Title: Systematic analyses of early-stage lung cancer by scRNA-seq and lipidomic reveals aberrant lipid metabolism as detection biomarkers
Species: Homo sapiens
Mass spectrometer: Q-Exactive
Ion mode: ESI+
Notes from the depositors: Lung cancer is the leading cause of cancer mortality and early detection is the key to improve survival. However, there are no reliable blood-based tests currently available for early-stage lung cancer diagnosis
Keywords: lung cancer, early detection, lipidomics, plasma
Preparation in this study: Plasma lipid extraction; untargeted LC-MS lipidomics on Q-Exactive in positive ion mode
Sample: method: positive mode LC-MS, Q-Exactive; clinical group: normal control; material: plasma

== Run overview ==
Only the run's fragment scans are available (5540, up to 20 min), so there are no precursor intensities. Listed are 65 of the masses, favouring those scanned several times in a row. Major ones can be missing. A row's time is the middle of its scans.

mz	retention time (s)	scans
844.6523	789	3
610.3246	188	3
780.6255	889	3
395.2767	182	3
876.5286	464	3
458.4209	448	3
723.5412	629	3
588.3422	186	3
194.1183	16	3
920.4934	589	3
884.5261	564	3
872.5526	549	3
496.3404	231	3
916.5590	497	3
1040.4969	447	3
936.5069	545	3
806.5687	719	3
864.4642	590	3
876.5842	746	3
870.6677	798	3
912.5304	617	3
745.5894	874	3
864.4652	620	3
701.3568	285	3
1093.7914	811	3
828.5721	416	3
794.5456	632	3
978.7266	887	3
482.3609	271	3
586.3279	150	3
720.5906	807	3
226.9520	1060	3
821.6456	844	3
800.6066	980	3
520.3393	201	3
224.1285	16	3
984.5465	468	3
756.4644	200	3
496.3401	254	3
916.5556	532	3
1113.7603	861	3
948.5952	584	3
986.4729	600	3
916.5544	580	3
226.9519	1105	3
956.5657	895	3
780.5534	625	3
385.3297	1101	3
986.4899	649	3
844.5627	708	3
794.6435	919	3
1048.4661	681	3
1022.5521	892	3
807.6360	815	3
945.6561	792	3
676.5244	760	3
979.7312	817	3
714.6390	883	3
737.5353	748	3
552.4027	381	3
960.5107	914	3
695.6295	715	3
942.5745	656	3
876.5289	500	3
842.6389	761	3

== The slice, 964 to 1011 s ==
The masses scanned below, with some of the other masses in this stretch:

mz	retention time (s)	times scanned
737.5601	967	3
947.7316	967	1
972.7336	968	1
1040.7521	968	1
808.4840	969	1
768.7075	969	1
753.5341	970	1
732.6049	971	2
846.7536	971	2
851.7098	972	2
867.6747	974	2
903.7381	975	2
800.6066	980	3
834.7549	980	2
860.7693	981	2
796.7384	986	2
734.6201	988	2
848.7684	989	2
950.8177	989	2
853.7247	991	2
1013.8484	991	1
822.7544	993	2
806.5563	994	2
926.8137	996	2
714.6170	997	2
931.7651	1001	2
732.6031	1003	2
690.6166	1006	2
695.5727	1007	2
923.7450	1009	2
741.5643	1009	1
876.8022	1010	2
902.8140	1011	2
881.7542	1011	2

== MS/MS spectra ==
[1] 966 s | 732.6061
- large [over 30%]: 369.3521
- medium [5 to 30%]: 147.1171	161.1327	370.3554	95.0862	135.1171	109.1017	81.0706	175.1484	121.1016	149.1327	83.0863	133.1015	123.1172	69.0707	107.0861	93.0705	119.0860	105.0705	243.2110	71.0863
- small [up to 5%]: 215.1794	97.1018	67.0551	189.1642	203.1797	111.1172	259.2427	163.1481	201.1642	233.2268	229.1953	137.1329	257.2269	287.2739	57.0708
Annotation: Small ions: 149.1327 C11H17+, 147.1171 C11H15+, 135.1171 C10H15+, 133.1015 C10H13+, 123.1172 C9H15+, 121.1016 C9H13+, 119.0860 C9H11+, 109.1017 C8H13+, 107.0861 C8H11+, 105.0705 C8H9+, 95.0862 C7H11+, 93.0705 C7H9+, 83.0863 C6H11+, 81.0706 C6H9+, 71.0863 C5H11+, 69.0707 C5H9+. Candidate ion formulas, none certain: C52H78NO+ 0.08.

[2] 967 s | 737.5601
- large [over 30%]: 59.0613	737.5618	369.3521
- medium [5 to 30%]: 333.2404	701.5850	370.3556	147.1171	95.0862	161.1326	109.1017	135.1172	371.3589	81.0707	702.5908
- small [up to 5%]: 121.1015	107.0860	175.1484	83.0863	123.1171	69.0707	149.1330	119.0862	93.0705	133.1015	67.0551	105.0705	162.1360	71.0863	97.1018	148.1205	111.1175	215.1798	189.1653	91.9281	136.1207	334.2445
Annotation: Precursor loses HCl to 701.5850. Small ions: 147.1171 C11H15+, 135.1172 C10H15+, 109.1017 C8H13+, 95.0862 C7H11+, 81.0707 C6H9+, 59.0613 C2H7N2+.

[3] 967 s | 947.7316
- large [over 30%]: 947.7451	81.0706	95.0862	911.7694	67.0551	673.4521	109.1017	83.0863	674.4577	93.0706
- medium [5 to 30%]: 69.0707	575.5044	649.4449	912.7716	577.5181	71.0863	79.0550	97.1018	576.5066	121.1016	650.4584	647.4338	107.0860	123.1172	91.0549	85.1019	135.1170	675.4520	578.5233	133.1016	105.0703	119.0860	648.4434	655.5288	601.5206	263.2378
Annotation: Ion formula probably C58H100NaO8+. Another ion of the same compound would help confirm this.
Peak formulas, by exact mass: 67.0551 = C5H7+ | 69.0707 = C5H9+ | 71.0863 = C5H11+ | 79.0550 = C6H7+ | 81.0706 = C6H9+ | 83.0863 = C6H11+ | 85.1019 = C6H13+ | 91.0549 = C7H7+ | 93.0706 = C7H9+ | 95.0862 = C7H11+ | 97.1018 = C7H13+ | 105.0703 = C8H9+ | 107.0860 = C8H11+ | 109.1017 = C8H13+ | 119.0860 = C9H11+ | 121.1016 = C9H13+ | 123.1172 = C9H15+ | 133.1016 = C10H13+ | 135.1170 = C10H15+ | 647.4338 = C39H60NaO6+ | 648.4434 = C39H61NaO6+• | 649.4449 = C39H62NaO6+ | 650.4584 = C39H63NaO6+• | 947.7451 = C58H100NaO8+ precursor

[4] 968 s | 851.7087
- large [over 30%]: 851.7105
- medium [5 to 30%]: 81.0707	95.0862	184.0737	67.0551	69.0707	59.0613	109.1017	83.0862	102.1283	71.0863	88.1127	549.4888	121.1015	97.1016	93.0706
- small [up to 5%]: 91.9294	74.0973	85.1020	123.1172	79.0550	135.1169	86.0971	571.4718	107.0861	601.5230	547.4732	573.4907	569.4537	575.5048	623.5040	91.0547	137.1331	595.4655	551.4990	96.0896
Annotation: Small ions: 137.1331 C10H17+, 135.1169 C10H15+, 123.1172 C9H15+, 121.1015 C9H13+, 109.1017 C8H13+, 107.0861 C8H11+, 102.1283 C6H16N+, 97.1016 C7H13+, 95.0862 C7H11+, 93.0706 C7H9+, 91.0547 C7H7+, 88.1127 C5H14N+, 86.0971 C5H12N+, 85.1020 C6H13+, 83.0862 C6H11+, 81.0707 C6H9+, 79.0550 C6H7+, 74.0973 C4H12N+, 71.0863 C5H11+, 69.0707 C5H9+, 67.0551 C5H7+, 59.0613 C2H7N2+.

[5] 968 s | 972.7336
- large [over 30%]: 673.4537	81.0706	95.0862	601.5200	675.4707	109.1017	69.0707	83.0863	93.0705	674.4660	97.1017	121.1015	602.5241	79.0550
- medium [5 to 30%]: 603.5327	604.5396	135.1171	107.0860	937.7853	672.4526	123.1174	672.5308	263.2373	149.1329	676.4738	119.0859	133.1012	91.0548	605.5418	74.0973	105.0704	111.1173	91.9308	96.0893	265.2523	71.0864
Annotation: Ion formula probably C60H103KNO6+. Another ion of the same compound would help confirm this.
Peak formulas, by exact mass: 69.0707 = C5H9+ | 71.0864 = C5H11+ | 74.0973 = C4H12N+ | 79.0550 = C6H7+ | 81.0706 = C6H9+ | 83.0863 = C6H11+ | 91.0548 = C7H7+ | 93.0705 = C7H9+ | 95.0862 = C7H11+ | 97.1017 = C7H13+ | 105.0704 = C8H9+ | 107.0860 = C8H11+ | 109.1017 = C8H13+ | 111.1173 = C8H15+ | 119.0859 = C9H11+ | 121.1015 = C9H13+ | 123.1174 = C9H15+ | 133.1012 = C10H13+ | 135.1171 = C10H15+ | 149.1329 = C11H17+ | 263.2373 = C18H31O+ | 265.2523 = C18H33O+ | 601.5200 = C39H69O4+ | 602.5241 = C41H71K+• | 603.5327 = C41H72K+ | 604.5396 = C41H73K+• | 672.4526 = C42H65KO4+• | 673.4537 = C41H64KNO4+• | 674.4660 = C42H67KO4+• | 675.4707 = C41H66KNO4+•

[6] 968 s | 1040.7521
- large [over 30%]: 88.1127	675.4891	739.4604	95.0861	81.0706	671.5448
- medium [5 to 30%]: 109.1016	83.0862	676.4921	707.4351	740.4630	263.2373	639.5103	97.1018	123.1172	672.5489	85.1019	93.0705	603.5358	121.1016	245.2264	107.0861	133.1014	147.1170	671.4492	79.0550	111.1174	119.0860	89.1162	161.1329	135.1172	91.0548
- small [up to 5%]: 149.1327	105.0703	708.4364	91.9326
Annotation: Small ions: 161.1329 C12H17+, 135.1172 C10H15+, 133.1014 C10H13+, 123.1172 C9H15+, 121.1016 C9H13+, 119.0860 C9H11+, 111.1174 C8H15+, 109.1016 C8H13+, 107.0861 C8H11+, 97.1018 C7H13+, 95.0861 C7H11+, 93.0705 C7H9+, 91.0548 C7H7+, 88.1127 C5H14N+, 85.1019 C6H13+, 83.0862 C6H11+, 81.0706 C6H9+, 79.0550 C6H7+.

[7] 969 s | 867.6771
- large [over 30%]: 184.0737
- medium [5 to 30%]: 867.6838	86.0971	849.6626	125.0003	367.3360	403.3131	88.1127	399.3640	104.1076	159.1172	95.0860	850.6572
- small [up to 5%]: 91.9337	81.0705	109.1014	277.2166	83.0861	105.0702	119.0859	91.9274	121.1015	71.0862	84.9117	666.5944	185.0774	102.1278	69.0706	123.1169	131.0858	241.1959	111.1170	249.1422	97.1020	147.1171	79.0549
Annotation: Small ions: 159.1172 C12H15+, 104.1076 C5H14NO+, 95.0860 C7H11+, 88.1127 C5H14N+, 86.0971 C5H12N+.

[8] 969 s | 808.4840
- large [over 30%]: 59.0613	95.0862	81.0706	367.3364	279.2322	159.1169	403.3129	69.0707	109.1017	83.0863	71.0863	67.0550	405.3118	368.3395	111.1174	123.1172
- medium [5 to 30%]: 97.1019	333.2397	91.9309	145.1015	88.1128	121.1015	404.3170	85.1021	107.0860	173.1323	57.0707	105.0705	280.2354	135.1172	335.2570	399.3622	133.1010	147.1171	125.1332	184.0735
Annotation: Small ions: 147.1171 C11H15+, 145.1015 C11H13+, 135.1172 C10H15+, 125.1332 C9H17+, 123.1172 C9H15+, 121.1015 C9H13+, 111.1174 C8H15+, 109.1017 C8H13+, 107.0860 C8H11+, 105.0705 C8H9+, 97.1019 C7H13+, 95.0862 C7H11+, 88.1128 C5H14N+, 85.1021 C6H13+, 83.0863 C6H11+, 81.0706 C6H9+, 71.0863 C5H11+, 69.0707 C5H9+, 67.0550 C5H7+, 59.0613 C2H7N2+, 57.0707 C4H9+.

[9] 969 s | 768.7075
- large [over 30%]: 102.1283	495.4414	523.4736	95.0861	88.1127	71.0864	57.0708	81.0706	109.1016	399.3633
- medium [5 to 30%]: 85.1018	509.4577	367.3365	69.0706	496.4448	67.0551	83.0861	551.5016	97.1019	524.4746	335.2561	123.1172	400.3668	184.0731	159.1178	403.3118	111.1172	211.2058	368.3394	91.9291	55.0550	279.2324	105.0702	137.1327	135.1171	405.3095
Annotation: The ion is C47H94NO6+. Class: Glycerolipids.
Peak formulas, by exact mass: 55.0550 = C4H7+ | 57.0708 = C4H9+ | 67.0551 = C5H7+ | 69.0706 = C5H9+ | 71.0864 = C5H11+ | 81.0706 = C6H9+ | 83.0861 = C6H11+ | 85.1018 = C6H13+ | 95.0861 = C7H11+ | 97.1019 = C7H13+ | 105.0702 = C8H9+ | 109.1016 = C8H13+ | 111.1172 = C8H15+ | 123.1172 = C9H15+ | 135.1171 = C10H15+ | 137.1327 = C10H17+ | 159.1178 = C12H15+ | 211.2058 = C14H27O+ | 279.2324 = C18H31O2+ | 367.3365 = C27H43+ | 399.3633 = C28H47O+ | 495.4414 = C31H59O4+ | 509.4577 = C32H61O4+ | 523.4736 = C33H63O4+

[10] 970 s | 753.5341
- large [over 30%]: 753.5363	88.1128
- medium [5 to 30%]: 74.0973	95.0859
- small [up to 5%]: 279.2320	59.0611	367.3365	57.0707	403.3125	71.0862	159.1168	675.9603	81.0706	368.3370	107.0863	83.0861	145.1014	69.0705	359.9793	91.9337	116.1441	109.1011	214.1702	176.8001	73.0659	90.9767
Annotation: Small ions: 95.0859 C7H11+, 88.1128 C5H14N+, 74.0973 C4H12N+.

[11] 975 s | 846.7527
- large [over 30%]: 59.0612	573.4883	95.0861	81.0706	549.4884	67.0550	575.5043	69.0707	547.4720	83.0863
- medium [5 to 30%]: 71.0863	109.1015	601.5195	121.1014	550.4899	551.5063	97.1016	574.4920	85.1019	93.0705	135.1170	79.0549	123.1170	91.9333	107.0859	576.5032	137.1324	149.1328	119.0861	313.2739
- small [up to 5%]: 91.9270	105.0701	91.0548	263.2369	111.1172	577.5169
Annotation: Lipid: TG 50:3 (C53H96O6, [M+NH4]+).
Peak formulas, by exact mass: 67.0550 = C5H7+ | 69.0707 = C5H9+ | 71.0863 = C5H11+ | 79.0549 = C6H7+ | 81.0706 = C6H9+ | 83.0863 = C6H11+ | 85.1019 = C6H13+ | 91.0548 = C7H7+ | 93.0705 = C7H9+ | 95.0861 = C7H11+ | 97.1016 = C7H13+ | 105.0701 = C8H9+ | 107.0859 = C8H11+ | 109.1015 = C8H13+ | 119.0861 = C9H11+ | 121.1014 = C9H13+ | 123.1170 = C9H15+ | 135.1170 = C10H15+ | 137.1324 = C10H17+ | 149.1328 = C11H17+ | 313.2739 = C19H37O3+ | 547.4720 = C35H63O4+ | 549.4884 = C35H65O4+ | 551.5063 = C35H67O4+ | 573.4883 = C37H65O4+ | 575.5043 = C37H67O4+ | 576.5032 = C36H66NO4+ | 601.5195 = C39H69O4+

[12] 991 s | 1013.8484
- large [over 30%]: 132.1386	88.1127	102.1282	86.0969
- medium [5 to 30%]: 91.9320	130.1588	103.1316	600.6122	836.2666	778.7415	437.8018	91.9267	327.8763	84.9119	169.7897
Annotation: Small ions: 132.1386 C7H18NO+, 130.1588 C8H20N+, 102.1282 C6H16N+, 88.1127 C5H14N+, 86.0969 C5H12N+. Commonly read as 86.0969 (leucine or isoleucine immonium), though other structures fit.

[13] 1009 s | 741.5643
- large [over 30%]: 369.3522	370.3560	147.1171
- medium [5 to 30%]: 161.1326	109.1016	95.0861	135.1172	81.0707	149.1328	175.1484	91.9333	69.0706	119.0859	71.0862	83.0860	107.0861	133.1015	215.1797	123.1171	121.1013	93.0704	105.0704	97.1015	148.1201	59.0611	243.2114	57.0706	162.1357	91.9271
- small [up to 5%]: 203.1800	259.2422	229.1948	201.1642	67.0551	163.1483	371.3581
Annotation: Small ions: 149.1328 C11H17+, 147.1171 C11H15+, 135.1172 C10H15+, 133.1015 C10H13+, 123.1171 C9H15+, 121.1013 C9H13+, 119.0859 C9H11+, 109.1016 C8H13+, 107.0861 C8H11+, 105.0704 C8H9+, 97.1015 C7H13+, 95.0861 C7H11+, 93.0704 C7H9+, 83.0860 C6H11+, 81.0707 C6H9+, 71.0862 C5H11+, 69.0706 C5H9+, 59.0611 C2H7N2+, 57.0706 C4H9+.

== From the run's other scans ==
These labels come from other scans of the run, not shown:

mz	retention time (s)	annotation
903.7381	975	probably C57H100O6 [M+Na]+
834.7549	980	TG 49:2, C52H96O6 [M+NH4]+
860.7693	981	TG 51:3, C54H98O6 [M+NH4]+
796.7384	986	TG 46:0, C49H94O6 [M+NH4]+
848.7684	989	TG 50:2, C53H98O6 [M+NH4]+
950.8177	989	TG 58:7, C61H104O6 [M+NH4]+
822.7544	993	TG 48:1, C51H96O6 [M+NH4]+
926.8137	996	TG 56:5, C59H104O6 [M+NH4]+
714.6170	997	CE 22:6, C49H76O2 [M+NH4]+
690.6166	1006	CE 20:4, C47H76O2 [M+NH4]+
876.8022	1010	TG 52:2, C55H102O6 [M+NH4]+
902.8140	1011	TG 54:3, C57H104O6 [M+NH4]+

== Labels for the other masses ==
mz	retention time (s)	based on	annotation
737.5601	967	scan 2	unknown
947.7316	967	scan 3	tentatively C58H100NaO8+
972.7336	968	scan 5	tentatively C60H103KNO6+
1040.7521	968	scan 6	unknown
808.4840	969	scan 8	unknown
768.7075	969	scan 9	C47H94NO6+
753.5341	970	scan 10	unknown
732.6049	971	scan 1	unknown
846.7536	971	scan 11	TG 50:3, C53H96O6 [M+NH4]+
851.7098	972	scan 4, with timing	probably [M+Na]+ of the molecule that gives 846.7536 (TG 50:3)
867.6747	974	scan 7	unknown
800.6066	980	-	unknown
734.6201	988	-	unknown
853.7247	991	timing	probably [M+Na]+ of the molecule that gives 848.7684 (TG 50:2)
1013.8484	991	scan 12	unknown
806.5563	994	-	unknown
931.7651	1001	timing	probably [M+Na]+ of the molecule that gives 926.8137 (TG 56:5)
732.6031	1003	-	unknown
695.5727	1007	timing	probably [M+Na]+ of the molecule that gives 690.6166 (CE 20:4)
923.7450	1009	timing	probably [M+K]+ of the molecule that gives 902.8140 (TG 54:3)
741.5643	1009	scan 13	unknown
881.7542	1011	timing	probably [M+Na]+ of the molecule that gives 876.8022 (TG 52:2)

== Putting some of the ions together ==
- At 971 s, 2 masses probably come from one molecule, TG 50:3 (C53H96O6): 846.7536 [M+NH4]+ and 851.7098 [M+Na]+.
- At 989 s, 2 masses probably come from one molecule, TG 50:2 (C53H98O6): 848.7684 [M+NH4]+ and 853.7247 [M+Na]+.
- At 996 s, 2 masses probably come from one molecule, TG 56:5 (C59H104O6): 926.8137 [M+NH4]+ and 931.7651 [M+Na]+.
- At 1006 s, 2 masses probably come from one molecule, CE 20:4 (C47H76O2): 690.6166 [M+NH4]+ and 695.5727 [M+Na]+.
- At 1010 s, 2 masses probably come from one molecule, TG 52:2 (C55H102O6): 876.8022 [M+NH4]+ and 881.7542 [M+Na]+.
- At 1011 s, 2 masses probably come from one molecule, TG 54:3 (C57H104O6): 902.8140 [M+NH4]+ and 923.7450 [M+K]+.